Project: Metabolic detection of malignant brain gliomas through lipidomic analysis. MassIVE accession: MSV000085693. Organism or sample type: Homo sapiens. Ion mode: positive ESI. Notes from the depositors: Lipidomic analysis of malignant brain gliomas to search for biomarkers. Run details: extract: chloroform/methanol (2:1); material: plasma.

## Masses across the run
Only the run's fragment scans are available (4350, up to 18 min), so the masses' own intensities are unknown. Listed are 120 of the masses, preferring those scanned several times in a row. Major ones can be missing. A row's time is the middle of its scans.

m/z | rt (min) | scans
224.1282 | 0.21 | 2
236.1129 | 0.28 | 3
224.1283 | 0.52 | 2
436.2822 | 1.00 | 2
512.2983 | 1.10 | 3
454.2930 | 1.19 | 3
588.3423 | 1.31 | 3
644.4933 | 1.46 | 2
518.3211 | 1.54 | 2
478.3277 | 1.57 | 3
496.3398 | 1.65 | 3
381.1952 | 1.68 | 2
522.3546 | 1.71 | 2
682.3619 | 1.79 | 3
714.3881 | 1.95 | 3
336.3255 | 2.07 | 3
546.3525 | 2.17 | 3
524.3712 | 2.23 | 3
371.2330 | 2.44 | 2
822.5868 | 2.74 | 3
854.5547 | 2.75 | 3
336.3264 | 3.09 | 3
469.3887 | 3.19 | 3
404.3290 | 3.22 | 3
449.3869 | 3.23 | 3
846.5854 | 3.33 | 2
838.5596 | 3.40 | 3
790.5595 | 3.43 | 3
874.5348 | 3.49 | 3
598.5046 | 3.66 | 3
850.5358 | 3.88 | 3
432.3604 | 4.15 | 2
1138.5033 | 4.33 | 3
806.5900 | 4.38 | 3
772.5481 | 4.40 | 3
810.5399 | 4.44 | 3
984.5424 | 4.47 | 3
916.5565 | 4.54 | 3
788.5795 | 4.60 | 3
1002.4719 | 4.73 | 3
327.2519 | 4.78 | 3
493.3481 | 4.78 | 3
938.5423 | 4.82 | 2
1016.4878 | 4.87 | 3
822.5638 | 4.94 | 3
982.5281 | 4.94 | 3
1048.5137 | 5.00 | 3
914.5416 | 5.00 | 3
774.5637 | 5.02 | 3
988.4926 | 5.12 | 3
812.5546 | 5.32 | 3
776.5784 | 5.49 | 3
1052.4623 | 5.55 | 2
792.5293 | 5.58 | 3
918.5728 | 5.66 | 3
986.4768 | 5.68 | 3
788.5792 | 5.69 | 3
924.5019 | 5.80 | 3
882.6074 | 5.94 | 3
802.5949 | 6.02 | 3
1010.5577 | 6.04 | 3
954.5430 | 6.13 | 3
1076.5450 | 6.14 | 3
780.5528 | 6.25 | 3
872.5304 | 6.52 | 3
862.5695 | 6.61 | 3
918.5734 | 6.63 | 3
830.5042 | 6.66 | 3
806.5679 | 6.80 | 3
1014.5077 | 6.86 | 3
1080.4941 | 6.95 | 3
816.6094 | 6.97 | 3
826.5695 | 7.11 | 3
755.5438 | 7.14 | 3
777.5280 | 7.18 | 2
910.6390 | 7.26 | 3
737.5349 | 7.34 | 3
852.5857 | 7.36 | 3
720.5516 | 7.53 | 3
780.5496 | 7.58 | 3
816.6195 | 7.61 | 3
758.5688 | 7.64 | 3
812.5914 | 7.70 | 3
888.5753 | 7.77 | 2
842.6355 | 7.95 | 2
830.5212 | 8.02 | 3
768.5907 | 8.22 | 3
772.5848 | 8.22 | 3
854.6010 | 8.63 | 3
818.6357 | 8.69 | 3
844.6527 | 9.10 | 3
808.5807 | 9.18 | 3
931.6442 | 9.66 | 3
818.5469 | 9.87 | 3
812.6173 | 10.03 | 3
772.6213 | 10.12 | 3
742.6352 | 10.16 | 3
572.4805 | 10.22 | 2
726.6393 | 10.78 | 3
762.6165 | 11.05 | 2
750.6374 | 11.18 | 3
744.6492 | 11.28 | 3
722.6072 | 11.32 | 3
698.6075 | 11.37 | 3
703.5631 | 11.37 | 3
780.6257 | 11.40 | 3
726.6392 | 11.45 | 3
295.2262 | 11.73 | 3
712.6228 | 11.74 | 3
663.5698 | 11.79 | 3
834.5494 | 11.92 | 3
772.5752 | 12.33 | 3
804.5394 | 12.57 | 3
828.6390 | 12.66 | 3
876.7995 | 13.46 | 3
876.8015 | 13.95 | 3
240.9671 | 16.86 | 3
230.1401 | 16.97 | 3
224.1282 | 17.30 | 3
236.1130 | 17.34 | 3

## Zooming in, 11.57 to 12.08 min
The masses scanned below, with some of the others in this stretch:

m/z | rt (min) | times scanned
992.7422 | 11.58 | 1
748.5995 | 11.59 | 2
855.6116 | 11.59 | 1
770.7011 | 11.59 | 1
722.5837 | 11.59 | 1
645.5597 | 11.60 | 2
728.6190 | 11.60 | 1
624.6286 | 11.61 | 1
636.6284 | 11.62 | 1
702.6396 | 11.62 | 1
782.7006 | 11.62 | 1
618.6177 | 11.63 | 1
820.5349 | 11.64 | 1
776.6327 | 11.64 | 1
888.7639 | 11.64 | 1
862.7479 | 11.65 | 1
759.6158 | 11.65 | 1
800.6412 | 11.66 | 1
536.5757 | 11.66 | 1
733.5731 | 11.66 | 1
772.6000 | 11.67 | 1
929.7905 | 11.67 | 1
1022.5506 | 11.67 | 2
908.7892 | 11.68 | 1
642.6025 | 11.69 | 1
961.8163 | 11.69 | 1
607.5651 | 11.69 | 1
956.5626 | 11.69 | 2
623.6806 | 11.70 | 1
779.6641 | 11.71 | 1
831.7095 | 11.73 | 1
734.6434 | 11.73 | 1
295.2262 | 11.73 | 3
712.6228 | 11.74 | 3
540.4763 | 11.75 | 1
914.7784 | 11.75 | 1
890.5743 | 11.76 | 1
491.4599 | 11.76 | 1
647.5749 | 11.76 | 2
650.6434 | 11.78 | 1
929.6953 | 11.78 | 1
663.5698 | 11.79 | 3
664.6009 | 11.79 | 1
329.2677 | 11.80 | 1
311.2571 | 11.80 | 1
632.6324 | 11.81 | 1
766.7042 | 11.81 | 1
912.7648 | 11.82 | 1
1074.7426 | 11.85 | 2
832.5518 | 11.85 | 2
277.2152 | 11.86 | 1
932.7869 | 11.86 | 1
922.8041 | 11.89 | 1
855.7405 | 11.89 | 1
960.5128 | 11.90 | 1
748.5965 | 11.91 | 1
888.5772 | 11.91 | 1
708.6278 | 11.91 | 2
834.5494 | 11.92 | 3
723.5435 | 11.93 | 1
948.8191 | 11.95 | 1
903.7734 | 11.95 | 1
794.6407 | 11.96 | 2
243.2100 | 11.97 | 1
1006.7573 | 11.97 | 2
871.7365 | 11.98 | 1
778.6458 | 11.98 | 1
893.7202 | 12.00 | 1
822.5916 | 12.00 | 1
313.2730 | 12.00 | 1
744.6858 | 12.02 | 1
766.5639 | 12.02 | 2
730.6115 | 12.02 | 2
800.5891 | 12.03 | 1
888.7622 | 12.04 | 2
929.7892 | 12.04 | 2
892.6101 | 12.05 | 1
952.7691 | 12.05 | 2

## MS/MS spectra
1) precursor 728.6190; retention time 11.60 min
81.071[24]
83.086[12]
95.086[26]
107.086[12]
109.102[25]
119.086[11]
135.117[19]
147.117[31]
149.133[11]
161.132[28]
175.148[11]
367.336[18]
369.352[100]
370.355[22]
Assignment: Likely formula C46H78O5 ([M+NH4]+, ion C46H82NO5+). Class: Steroids and steroid derivatives.
Assigned peaks: 81.071 C6H9+; 83.086 C6H11+; 95.086 C7H11+; 107.086 C8H11+; 109.102 C8H13+; 119.086 C9H11+; 135.117 C10H15+; 147.117 C11H15+; 149.133 C11H17+; 161.132 C12H17+; 175.148 C13H19+; 367.336 C27H43+; 369.352 C27H45+

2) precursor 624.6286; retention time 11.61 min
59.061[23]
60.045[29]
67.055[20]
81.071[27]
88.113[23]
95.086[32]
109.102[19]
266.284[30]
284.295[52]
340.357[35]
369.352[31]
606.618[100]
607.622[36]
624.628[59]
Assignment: [M+H]+ of Cer 40:0;O2, C40H81NO3.
Assigned peaks: 60.045 C2H6NO+; 67.055 C5H7+; 81.071 C6H9+; 88.113 C5H14N+; 95.086 C7H11+; 109.102 C8H13+; 266.284 C18H36N+; 284.295 C18H38NO+; 340.357 C22H46NO+; 606.618 C40H80NO2+ (H2O lost); 624.628 C40H82NO3+ (precursor)

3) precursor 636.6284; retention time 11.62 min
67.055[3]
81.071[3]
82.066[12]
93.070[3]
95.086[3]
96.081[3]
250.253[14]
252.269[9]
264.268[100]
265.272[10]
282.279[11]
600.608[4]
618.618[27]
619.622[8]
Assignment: ceramide; Cer 18:1;O2/23:0; C41H81NO3; [M+H]+.
Assigned peaks: 82.066 C5H8N+; 250.253 C17H32N+; 252.269 C17H34N+; 264.268 C18H34N+; 282.279 C18H36NO+; 600.608 C41H78NO+ (2 H2O lost); 618.618 C41H80NO2+ (H2O lost)

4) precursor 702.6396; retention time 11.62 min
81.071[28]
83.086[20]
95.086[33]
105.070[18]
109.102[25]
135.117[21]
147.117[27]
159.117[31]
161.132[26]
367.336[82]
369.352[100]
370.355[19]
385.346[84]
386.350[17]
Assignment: Likely formula C45H80O4 ([M+NH4]+, ion C45H84NO4+).
Assigned peaks: 81.071 C6H9+; 83.086 C6H11+; 95.086 C7H11+; 105.070 C8H9+; 109.102 C8H13+; 135.117 C10H15+; 147.117 C11H15+; 159.117 C12H15+; 161.132 C12H17+; 367.336 C27H43+; 369.352 C27H45+; 385.346 C27H45O+
Possible structures for C45H80O4 [M+NH4]+ (probability): CCCCCCCCCCCCCCCCC(O)C(=O)OC1CC(O)CC2=CCC3C4CCC(C(C)CCCC(C)C)C4(C)CCC3C21C 7%; CCCCCCCCC(O)C(O)CCCCCCCC(=O)OC1CCC2(C)C(=CCC3C2CCC2(C)C(C(C)CCCC(C)C)CCC32)C1 4%; CCCCCCCCC=CCCCCCCCC(=O)OC1CCC2(C)C3CCC4(C)C(C(C)CCCC(C)C)CCC4C3CCC2(OO)C1 (in silico) 3%; something else 86%

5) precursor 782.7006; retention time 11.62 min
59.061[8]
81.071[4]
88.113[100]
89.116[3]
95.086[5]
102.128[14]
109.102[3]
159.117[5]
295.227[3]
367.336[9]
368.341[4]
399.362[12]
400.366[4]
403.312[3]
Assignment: Fragments with one fitting formula: 102.128 C6H16N+, 95.086 C7H11+, 88.113 C5H14N+, 59.061 C2H7N2+.

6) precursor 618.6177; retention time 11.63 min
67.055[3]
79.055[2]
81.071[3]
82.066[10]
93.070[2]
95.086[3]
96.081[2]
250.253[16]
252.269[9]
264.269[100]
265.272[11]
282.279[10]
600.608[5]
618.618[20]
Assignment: Appears at about the same time as scan 3, and the two masses fit one molecule, C41H81NO3, as [M+H]+ there and [M+H-H2O]+ here. So this ion is probably C41H80NO2+.
Assigned peaks: 82.066 C5H8N+; 250.253 C17H32N+; 252.269 C17H34N+; 264.269 C18H34N+; 282.279 C18H36NO+; 600.608 C41H78NO+ (H2O lost); 618.618 C41H80NO2+ (precursor)

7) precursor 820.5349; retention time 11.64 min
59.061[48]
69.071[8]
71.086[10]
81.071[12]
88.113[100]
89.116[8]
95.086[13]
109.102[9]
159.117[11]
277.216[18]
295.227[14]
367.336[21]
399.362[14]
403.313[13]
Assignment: Fragments with one fitting formula: 109.102 C8H13+, 95.086 C7H11+, 88.113 C5H14N+, 81.071 C6H9+, 71.086 C5H11+, 69.071 C5H9+, 59.061 C2H7N2+.

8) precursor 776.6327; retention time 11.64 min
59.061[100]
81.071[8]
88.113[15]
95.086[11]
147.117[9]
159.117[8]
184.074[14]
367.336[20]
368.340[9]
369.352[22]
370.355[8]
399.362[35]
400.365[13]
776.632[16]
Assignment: Fragments with one fitting formula: 95.086 C7H11+, 88.113 C5H14N+, 81.071 C6H9+, 59.061 C2H7N2+.

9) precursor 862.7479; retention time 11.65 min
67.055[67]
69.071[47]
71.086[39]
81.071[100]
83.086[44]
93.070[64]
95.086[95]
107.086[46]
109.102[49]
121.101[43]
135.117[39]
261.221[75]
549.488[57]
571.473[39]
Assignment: Fragments with one fitting formula: 121.101 C9H13+, 109.102 C8H13+, 107.086 C8H11+, 95.086 C7H11+, 93.070 C7H9+, 83.086 C6H11+, 81.071 C6H9+, 71.086 C5H11+, 69.071 C5H9+, 67.055 C5H7+.

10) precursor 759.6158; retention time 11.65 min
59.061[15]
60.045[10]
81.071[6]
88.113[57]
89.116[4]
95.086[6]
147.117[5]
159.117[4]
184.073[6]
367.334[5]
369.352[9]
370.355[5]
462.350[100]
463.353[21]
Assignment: Fragments with one fitting formula: 95.086 C7H11+, 88.113 C5H14N+, 81.071 C6H9+, 60.045 C2H6NO+, 59.061 C2H7N2+.

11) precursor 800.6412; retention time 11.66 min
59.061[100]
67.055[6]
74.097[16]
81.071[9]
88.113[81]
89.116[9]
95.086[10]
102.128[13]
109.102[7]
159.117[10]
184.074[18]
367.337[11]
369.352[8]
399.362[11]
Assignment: Fragments with one fitting formula: 109.102 C8H13+, 102.128 C6H16N+, 95.086 C7H11+, 88.113 C5H14N+, 81.071 C6H9+, 74.097 C4H12N+, 67.055 C5H7+, 59.061 C2H7N2+.

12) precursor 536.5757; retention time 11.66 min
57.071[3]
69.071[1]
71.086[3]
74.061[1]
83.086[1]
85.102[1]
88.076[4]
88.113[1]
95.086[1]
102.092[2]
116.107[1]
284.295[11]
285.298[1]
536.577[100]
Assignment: Ion formula C36H74NO+; adduct and structure open. Class: Fatty Acyls.
Assigned peaks: 57.071 C4H9+; 69.071 C5H9+; 71.086 C5H11+; 74.061 C3H8NO+; 83.086 C6H11+; 85.102 C6H13+; 88.076 C4H10NO+; 88.113 C5H14N+; 95.086 C7H11+; 102.092 C5H12NO+; 116.107 C6H14NO+; 284.295 C18H38NO+; 536.577 C36H74NO+ (precursor)

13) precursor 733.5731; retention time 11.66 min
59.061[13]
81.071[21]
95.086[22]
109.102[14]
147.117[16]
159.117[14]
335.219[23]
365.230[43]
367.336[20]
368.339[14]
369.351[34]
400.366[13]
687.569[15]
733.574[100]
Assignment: Elutes with scan 1, and together they fit one molecule, C46H78O5, as [M+NH4]+ there and [M+Na]+ here. From this scan alone: Mass differences fit CH2O2 to 687.569. Candidate ion formulas, none certain: C43H77N2O7+ 0.56. Top candidate: [M+H]+ of C43H76N2O7. Assuming C43H77N2O7+: assigned product ions: 687.569 C42H75N2O5+, 335.219 C15H31N2O6+, 159.117 C12H15+, 147.117 C11H15+, 109.102 C8H13+, 95.086 C7H11+, 81.071 C6H9+, 59.061 C2H7N2+.

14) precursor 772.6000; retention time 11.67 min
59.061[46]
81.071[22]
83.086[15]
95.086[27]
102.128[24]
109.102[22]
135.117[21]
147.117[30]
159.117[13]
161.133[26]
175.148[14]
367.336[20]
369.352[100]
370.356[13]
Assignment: Best ion formula, uncertain: C49H83KNO3+. This ion alone may not settle the call.
Assigned peaks: 81.071 C6H9+; 83.086 C6H11+; 95.086 C7H11+; 102.128 C6H16N+; 109.102 C8H13+; 135.117 C10H15+; 147.117 C11H15+; 159.117 C12H15+; 161.133 C12H17+; 175.148 C13H19+; 367.336 C27H43+; 369.352 C27H45+

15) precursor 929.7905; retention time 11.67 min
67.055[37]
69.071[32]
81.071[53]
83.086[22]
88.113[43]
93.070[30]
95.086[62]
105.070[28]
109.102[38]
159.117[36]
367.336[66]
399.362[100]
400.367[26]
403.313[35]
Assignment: Best ion formula, uncertain: C57H105N2O7+. This ion alone may not settle the call.
Assigned peaks: 67.055 C5H7+; 69.071 C5H9+; 81.071 C6H9+; 83.086 C6H11+; 88.113 C5H14N+; 93.070 C7H9+; 95.086 C7H11+; 105.070 C8H9+; 109.102 C8H13+; 159.117 C12H15+; 403.313 C28H39N2+

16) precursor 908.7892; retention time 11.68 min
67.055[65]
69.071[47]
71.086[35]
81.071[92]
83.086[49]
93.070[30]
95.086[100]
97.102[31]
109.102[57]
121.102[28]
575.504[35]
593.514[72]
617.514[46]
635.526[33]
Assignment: Best ion formula, uncertain: C55H106NO8+.
Assigned peaks: 67.055 C5H7+; 69.071 C5H9+; 71.086 C5H11+; 81.071 C6H9+; 83.086 C6H11+; 93.070 C7H9+; 95.086 C7H11+; 97.102 C7H13+; 109.102 C8H13+; 121.102 C9H13+; 575.504 C37H67O4+; 593.514 C37H69O5+; 635.526 C39H71O6+

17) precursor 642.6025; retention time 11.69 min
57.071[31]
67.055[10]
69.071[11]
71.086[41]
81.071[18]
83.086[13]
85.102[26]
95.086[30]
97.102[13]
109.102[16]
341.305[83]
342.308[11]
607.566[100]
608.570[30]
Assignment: Level 3: DG 18:0_18:0 | C39H76O5 | [M+NH4]+. The spectrum gives chain length, not branching or attachment site.
Assigned peaks: 57.071 C4H9+; 67.055 C5H7+; 69.071 C5H9+; 71.086 C5H11+; 81.071 C6H9+; 83.086 C6H11+; 85.102 C6H13+; 95.086 C7H11+; 97.102 C7H13+; 109.102 C8H13+; 341.305 C21H41O3+; 607.566 C39H75O4+ (H2O + NH3 lost)

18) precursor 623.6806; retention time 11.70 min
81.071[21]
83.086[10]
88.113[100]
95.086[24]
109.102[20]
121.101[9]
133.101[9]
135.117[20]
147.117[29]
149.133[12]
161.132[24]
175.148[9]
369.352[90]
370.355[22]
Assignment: Fragments with one fitting formula: 121.101 C9H13+, 109.102 C8H13+, 95.086 C7H11+, 88.113 C5H14N+, 83.086 C6H11+, 81.071 C6H9+.

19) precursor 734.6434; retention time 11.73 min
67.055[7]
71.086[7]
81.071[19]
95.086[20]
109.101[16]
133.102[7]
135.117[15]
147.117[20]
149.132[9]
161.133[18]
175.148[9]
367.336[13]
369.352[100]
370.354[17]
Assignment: Likely formula C49H80O3 ([M+NH4]+, ion C49H84NO3+). Class: Steroids and steroid derivatives.
Assigned peaks: 67.055 C5H7+; 71.086 C5H11+; 81.071 C6H9+; 95.086 C7H11+; 109.101 C8H13+; 133.102 C10H13+; 135.117 C10H15+; 147.117 C11H15+; 149.132 C11H17+; 161.133 C12H17+; 175.148 C13H19+; 367.336 C27H43+; 369.352 C27H45+
Possible structures for C49H80O3 [M+NH4]+ (probability): CCCCCc1oc(C=CCCCCCCCCC(=O)OC2CCC3(C)C(=CCC4C3CCC3(C)C(C(C)CCCC(C)C)CCC43)C2)c(C)c1C 22%; something else 78%

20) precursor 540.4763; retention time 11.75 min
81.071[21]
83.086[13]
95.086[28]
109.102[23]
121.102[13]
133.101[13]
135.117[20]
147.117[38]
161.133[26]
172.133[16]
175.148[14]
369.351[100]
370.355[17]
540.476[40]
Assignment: Likely formula C36H61NO2 ([M+H]+, ion C36H62NO2+).
Assigned peaks: 81.071 C6H9+; 83.086 C6H11+; 95.086 C7H11+; 109.102 C8H13+; 121.102 C9H13+; 133.101 C10H13+; 135.117 C10H15+; 147.117 C11H15+; 161.133 C12H17+; 172.133 C9H18NO2+; 175.148 C13H19+; 369.351 C27H45+; 540.476 C36H62NO2+ (precursor)
Possible structures for C36H61NO2 [M+H]+ (probability): CC(C)CCCC(C)C1CCC2C3CC=C4CC(NCC5(CC(=O)O)CCCCC5)CCC4(C)C3CCC12C (in silico) 9%; CC(C)CCCC(C)C1CCC2C3CC=C4CC(OC(=O)CC5(CN)CCCCC5)CCC4(C)C3CCC12C (in silico) 6%; something else 85%

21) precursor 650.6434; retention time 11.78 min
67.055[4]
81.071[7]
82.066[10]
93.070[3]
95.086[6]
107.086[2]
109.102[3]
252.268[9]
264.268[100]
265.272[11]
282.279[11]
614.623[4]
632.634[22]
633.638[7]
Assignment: Fragments are those of a ceramide. Mass fits Cer 18:1;O2/24:0, C42H83NO3, as [M+H]+.
Assigned peaks: 81.071 C6H9+; 82.066 C5H8N+; 95.086 C7H11+; 252.268 C17H34N+; 264.268 C18H34N+; 282.279 C18H36NO+; 614.623 C42H80NO+ (2 H2O lost); 632.634 C42H82NO2+ (H2O lost)

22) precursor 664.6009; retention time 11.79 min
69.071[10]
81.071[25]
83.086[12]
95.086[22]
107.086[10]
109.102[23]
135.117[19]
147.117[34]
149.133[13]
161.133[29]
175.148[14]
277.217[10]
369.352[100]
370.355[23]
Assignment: Lipid: CE 18:3 (C45H74O2, [M+NH4]+).
Assigned peaks: 69.071 C5H9+; 81.071 C6H9+; 83.086 C6H11+; 95.086 C7H11+; 107.086 C8H11+; 109.102 C8H13+; 135.117 C10H15+; 147.117 C11H15+; 149.133 C11H17+; 161.133 C12H17+; 175.148 C13H19+; 277.217 C18H29O2+; 369.352 C27H45+

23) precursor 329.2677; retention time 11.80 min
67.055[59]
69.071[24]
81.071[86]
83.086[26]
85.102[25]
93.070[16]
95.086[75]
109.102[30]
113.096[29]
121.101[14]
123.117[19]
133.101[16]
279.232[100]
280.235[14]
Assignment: Likely formula C19H36O4 ([M+H]+, ion C19H37O4+).
Assigned peaks: 67.055 C5H7+; 69.071 C5H9+; 81.071 C6H9+; 83.086 C6H11+; 85.102 C6H13+; 93.070 C7H9+; 95.086 C7H11+; 109.102 C8H13+; 113.096 C7H13O+; 121.101 C9H13+; 123.117 C9H15+; 133.101 C10H13+; 279.232 C18H31O2+

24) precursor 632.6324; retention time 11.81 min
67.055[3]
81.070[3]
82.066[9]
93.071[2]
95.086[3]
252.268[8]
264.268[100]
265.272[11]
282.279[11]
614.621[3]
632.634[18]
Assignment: Appears at about the same time as scan 21, and together they fit one molecule, C42H83NO3, as [M+H]+ there and [M+H-H2O]+ here. The ion is then C42H82NO2+.
Assigned peaks: 82.066 C5H8N+; 252.268 C17H34N+; 264.268 C18H34N+; 282.279 C18H36NO+; 632.634 C42H82NO2+ (precursor)

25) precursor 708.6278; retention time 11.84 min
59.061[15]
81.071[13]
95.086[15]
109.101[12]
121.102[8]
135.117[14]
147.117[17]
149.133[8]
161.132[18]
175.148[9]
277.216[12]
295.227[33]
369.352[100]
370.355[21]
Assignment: Likely formula C47H78O3 ([M+NH4]+, ion C47H82NO3+). Class: Steroids and steroid derivatives.
Assigned peaks: 81.071 C6H9+; 95.086 C7H11+; 109.101 C8H13+; 121.102 C9H13+; 135.117 C10H15+; 147.117 C11H15+; 149.133 C11H17+; 161.132 C12H17+; 175.148 C13H19+; 277.216 C18H29O2+; 295.227 C18H31O3+; 369.352 C27H45+

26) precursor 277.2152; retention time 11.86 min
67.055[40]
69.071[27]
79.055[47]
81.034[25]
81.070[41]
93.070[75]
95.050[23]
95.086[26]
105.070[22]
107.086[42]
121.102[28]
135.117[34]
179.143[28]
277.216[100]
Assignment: Ion formula C18H29O2+; adduct and structure open.
Assigned peaks: 67.055 C5H7+; 69.071 C5H9+; 79.055 C6H7+; 81.034 C5H5O+; 81.070 C6H9+; 93.070 C7H9+; 95.050 C6H7O+; 95.086 C7H11+; 105.070 C8H9+; 107.086 C8H11+; 121.102 C9H13+; 135.117 C10H15+; 179.143 C12H19O+ (C6H10O lost); 277.216 C18H29O2+ (precursor)

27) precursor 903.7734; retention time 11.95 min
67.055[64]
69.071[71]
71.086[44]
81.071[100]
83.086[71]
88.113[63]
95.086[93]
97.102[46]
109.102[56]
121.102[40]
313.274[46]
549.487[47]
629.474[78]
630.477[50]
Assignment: Ion formula C55H103N2O7+; adduct and structure open. This ion alone may not settle the call.
Assigned peaks: 67.055 C5H7+; 69.071 C5H9+; 71.086 C5H11+; 81.071 C6H9+; 83.086 C6H11+; 88.113 C5H14N+; 95.086 C7H11+; 97.102 C7H13+; 109.102 C8H13+; 121.102 C9H13+; 313.274 C19H37O3+

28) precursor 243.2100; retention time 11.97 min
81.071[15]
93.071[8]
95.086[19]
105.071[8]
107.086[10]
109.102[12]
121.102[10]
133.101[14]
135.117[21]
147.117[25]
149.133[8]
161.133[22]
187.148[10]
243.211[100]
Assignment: Ion formula C18H27+; adduct and structure open.
Assigned peaks: 81.071 C6H9+; 93.071 C7H9+; 95.086 C7H11+; 105.071 C8H9+; 107.086 C8H11+; 109.102 C8H13+; 121.102 C9H13+; 133.101 C10H13+; 135.117 C10H15+; 147.117 C11H15+ (C7H12 lost); 149.133 C11H17+ (C7H10 lost); 161.133 C12H17+ (C6H10 lost); 187.148 C14H19+ (C4H8 lost); 243.211 C18H27+ (precursor)

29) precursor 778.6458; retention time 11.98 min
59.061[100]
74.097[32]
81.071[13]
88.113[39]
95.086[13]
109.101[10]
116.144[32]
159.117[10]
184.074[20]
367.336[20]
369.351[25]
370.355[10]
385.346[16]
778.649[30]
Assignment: Fragments with one fitting formula: 116.144 C7H18N+, 109.101 C8H13+, 95.086 C7H11+, 88.113 C5H14N+, 81.071 C6H9+, 74.097 C4H12N+, 59.061 C2H7N2+.

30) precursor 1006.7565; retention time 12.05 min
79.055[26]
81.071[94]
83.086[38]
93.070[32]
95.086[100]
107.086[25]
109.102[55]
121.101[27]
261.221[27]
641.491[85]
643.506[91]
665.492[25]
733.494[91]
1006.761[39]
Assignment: Fragments with one fitting formula: 121.101 C9H13+, 109.102 C8H13+, 107.086 C8H11+, 95.086 C7H11+, 93.070 C7H9+, 83.086 C6H11+, 81.071 C6H9+, 79.055 C6H7+.

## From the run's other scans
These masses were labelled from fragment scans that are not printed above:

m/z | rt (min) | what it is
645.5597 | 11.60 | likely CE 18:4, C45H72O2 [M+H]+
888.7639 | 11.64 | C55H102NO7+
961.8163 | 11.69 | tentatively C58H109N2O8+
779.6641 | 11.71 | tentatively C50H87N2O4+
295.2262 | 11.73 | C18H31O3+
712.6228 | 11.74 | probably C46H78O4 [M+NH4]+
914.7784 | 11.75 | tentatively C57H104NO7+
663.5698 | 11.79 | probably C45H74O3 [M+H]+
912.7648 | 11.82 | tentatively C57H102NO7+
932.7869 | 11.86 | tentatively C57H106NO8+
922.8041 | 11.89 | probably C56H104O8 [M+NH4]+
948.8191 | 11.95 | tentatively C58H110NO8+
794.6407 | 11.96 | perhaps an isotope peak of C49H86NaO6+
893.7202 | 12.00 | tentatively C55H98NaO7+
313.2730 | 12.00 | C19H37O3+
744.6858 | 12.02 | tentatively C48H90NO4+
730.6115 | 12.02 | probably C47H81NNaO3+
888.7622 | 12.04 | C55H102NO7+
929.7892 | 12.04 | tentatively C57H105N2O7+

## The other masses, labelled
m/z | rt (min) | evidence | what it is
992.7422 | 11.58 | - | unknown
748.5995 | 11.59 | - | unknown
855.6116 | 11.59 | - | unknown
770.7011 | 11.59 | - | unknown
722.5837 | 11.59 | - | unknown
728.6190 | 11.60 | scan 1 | probably C46H78O5 [M+NH4]+
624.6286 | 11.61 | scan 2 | Cer 40:0;O2, C40H81NO3 [M+H]+
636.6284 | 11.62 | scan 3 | Cer 18:1;O2/23:0, C41H81NO3 [M+H]+
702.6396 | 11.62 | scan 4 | probably C45H80O4 [M+NH4]+
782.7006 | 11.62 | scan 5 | unknown
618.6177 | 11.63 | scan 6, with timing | probably [M+H-H2O]+ of the molecule that gives 636.6284 (Cer 18:1;O2/23:0)
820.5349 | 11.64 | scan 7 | unknown
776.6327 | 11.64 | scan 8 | unknown
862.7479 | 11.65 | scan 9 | unknown
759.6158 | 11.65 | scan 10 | unknown
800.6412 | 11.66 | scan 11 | unknown
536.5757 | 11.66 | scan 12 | C36H74NO+
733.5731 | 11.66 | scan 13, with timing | probably [M+Na]+ of the molecule that gives 728.6190 (C46H78O5)
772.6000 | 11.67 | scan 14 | tentatively C49H83KNO3+
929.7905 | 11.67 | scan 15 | tentatively C57H105N2O7+
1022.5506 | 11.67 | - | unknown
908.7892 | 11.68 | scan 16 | tentatively C55H106NO8+
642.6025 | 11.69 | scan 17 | DG 18:0_18:0, C39H76O5 [M+NH4]+
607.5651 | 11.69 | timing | probably [M+H-H2O]+ of the molecule that gives 642.6025 (DG 18:0_18:0)
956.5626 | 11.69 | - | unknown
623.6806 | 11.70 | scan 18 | unknown
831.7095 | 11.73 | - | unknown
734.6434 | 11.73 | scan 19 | probably C49H80O3 [M+NH4]+
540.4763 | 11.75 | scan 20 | probably C36H61NO2 [M+H]+
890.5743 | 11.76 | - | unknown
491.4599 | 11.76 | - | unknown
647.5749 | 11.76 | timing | probably [M+H]+ of the molecule that gives 664.6009 (CE 18:3)
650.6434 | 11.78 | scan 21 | Cer 18:1;O2/24:0, C42H83NO3 [M+H]+
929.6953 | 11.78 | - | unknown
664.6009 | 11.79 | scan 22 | CE 18:3, C45H74O2 [M+NH4]+
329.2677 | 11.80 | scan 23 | probably C19H36O4 [M+H]+
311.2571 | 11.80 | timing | probably [M+H-H2O]+ of the molecule that gives 329.2677 (C19H36O4)
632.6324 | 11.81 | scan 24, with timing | probably [M+H-H2O]+ of the molecule that gives 650.6434 (Cer 18:1;O2/24:0)
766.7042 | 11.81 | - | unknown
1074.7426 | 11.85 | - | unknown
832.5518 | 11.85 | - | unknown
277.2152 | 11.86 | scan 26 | C18H29O2+
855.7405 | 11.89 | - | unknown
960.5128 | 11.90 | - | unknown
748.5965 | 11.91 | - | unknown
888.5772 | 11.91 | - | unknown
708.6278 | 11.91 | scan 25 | probably C47H78O3 [M+NH4]+
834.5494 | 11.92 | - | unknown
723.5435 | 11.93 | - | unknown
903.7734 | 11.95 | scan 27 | probably C55H103N2O7+
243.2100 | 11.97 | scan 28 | C18H27+
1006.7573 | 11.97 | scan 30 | unknown
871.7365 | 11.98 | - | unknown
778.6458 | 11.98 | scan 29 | unknown
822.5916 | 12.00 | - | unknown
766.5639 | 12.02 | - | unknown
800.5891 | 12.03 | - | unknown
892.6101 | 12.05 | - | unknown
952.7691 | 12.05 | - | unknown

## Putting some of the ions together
- At 11.60 min, 2 masses probably come from one molecule, C46H78O5: 728.6190 [M+NH4]+ and 733.5731 [M+Na]+.
- At 11.62 min, 2 masses probably come from one molecule, Cer 18:1;O2/23:0 (C41H81NO3): 636.6284 [M+H]+ and 618.6177 [M+H-H2O]+.
- At 11.69 min, 2 masses probably come from one molecule, DG 18:0_18:0 (C39H76O5): 642.6025 [M+NH4]+ and 607.5651 [M+H-H2O]+.
- At 11.78 min, 2 masses probably come from one molecule, Cer 18:1;O2/24:0 (C42H83NO3): 650.6434 [M+H]+ and 632.6324 [M+H-H2O]+.
- At 11.79 min, 2 masses probably come from one molecule, CE 18:3 (C45H74O2): 664.6009 [M+NH4]+ and 647.5749 [M+H]+.
- At 11.80 min, 2 masses probably come from one molecule, C19H36O4: 329.2677 [M+H]+ and 311.2571 [M+H-H2O]+.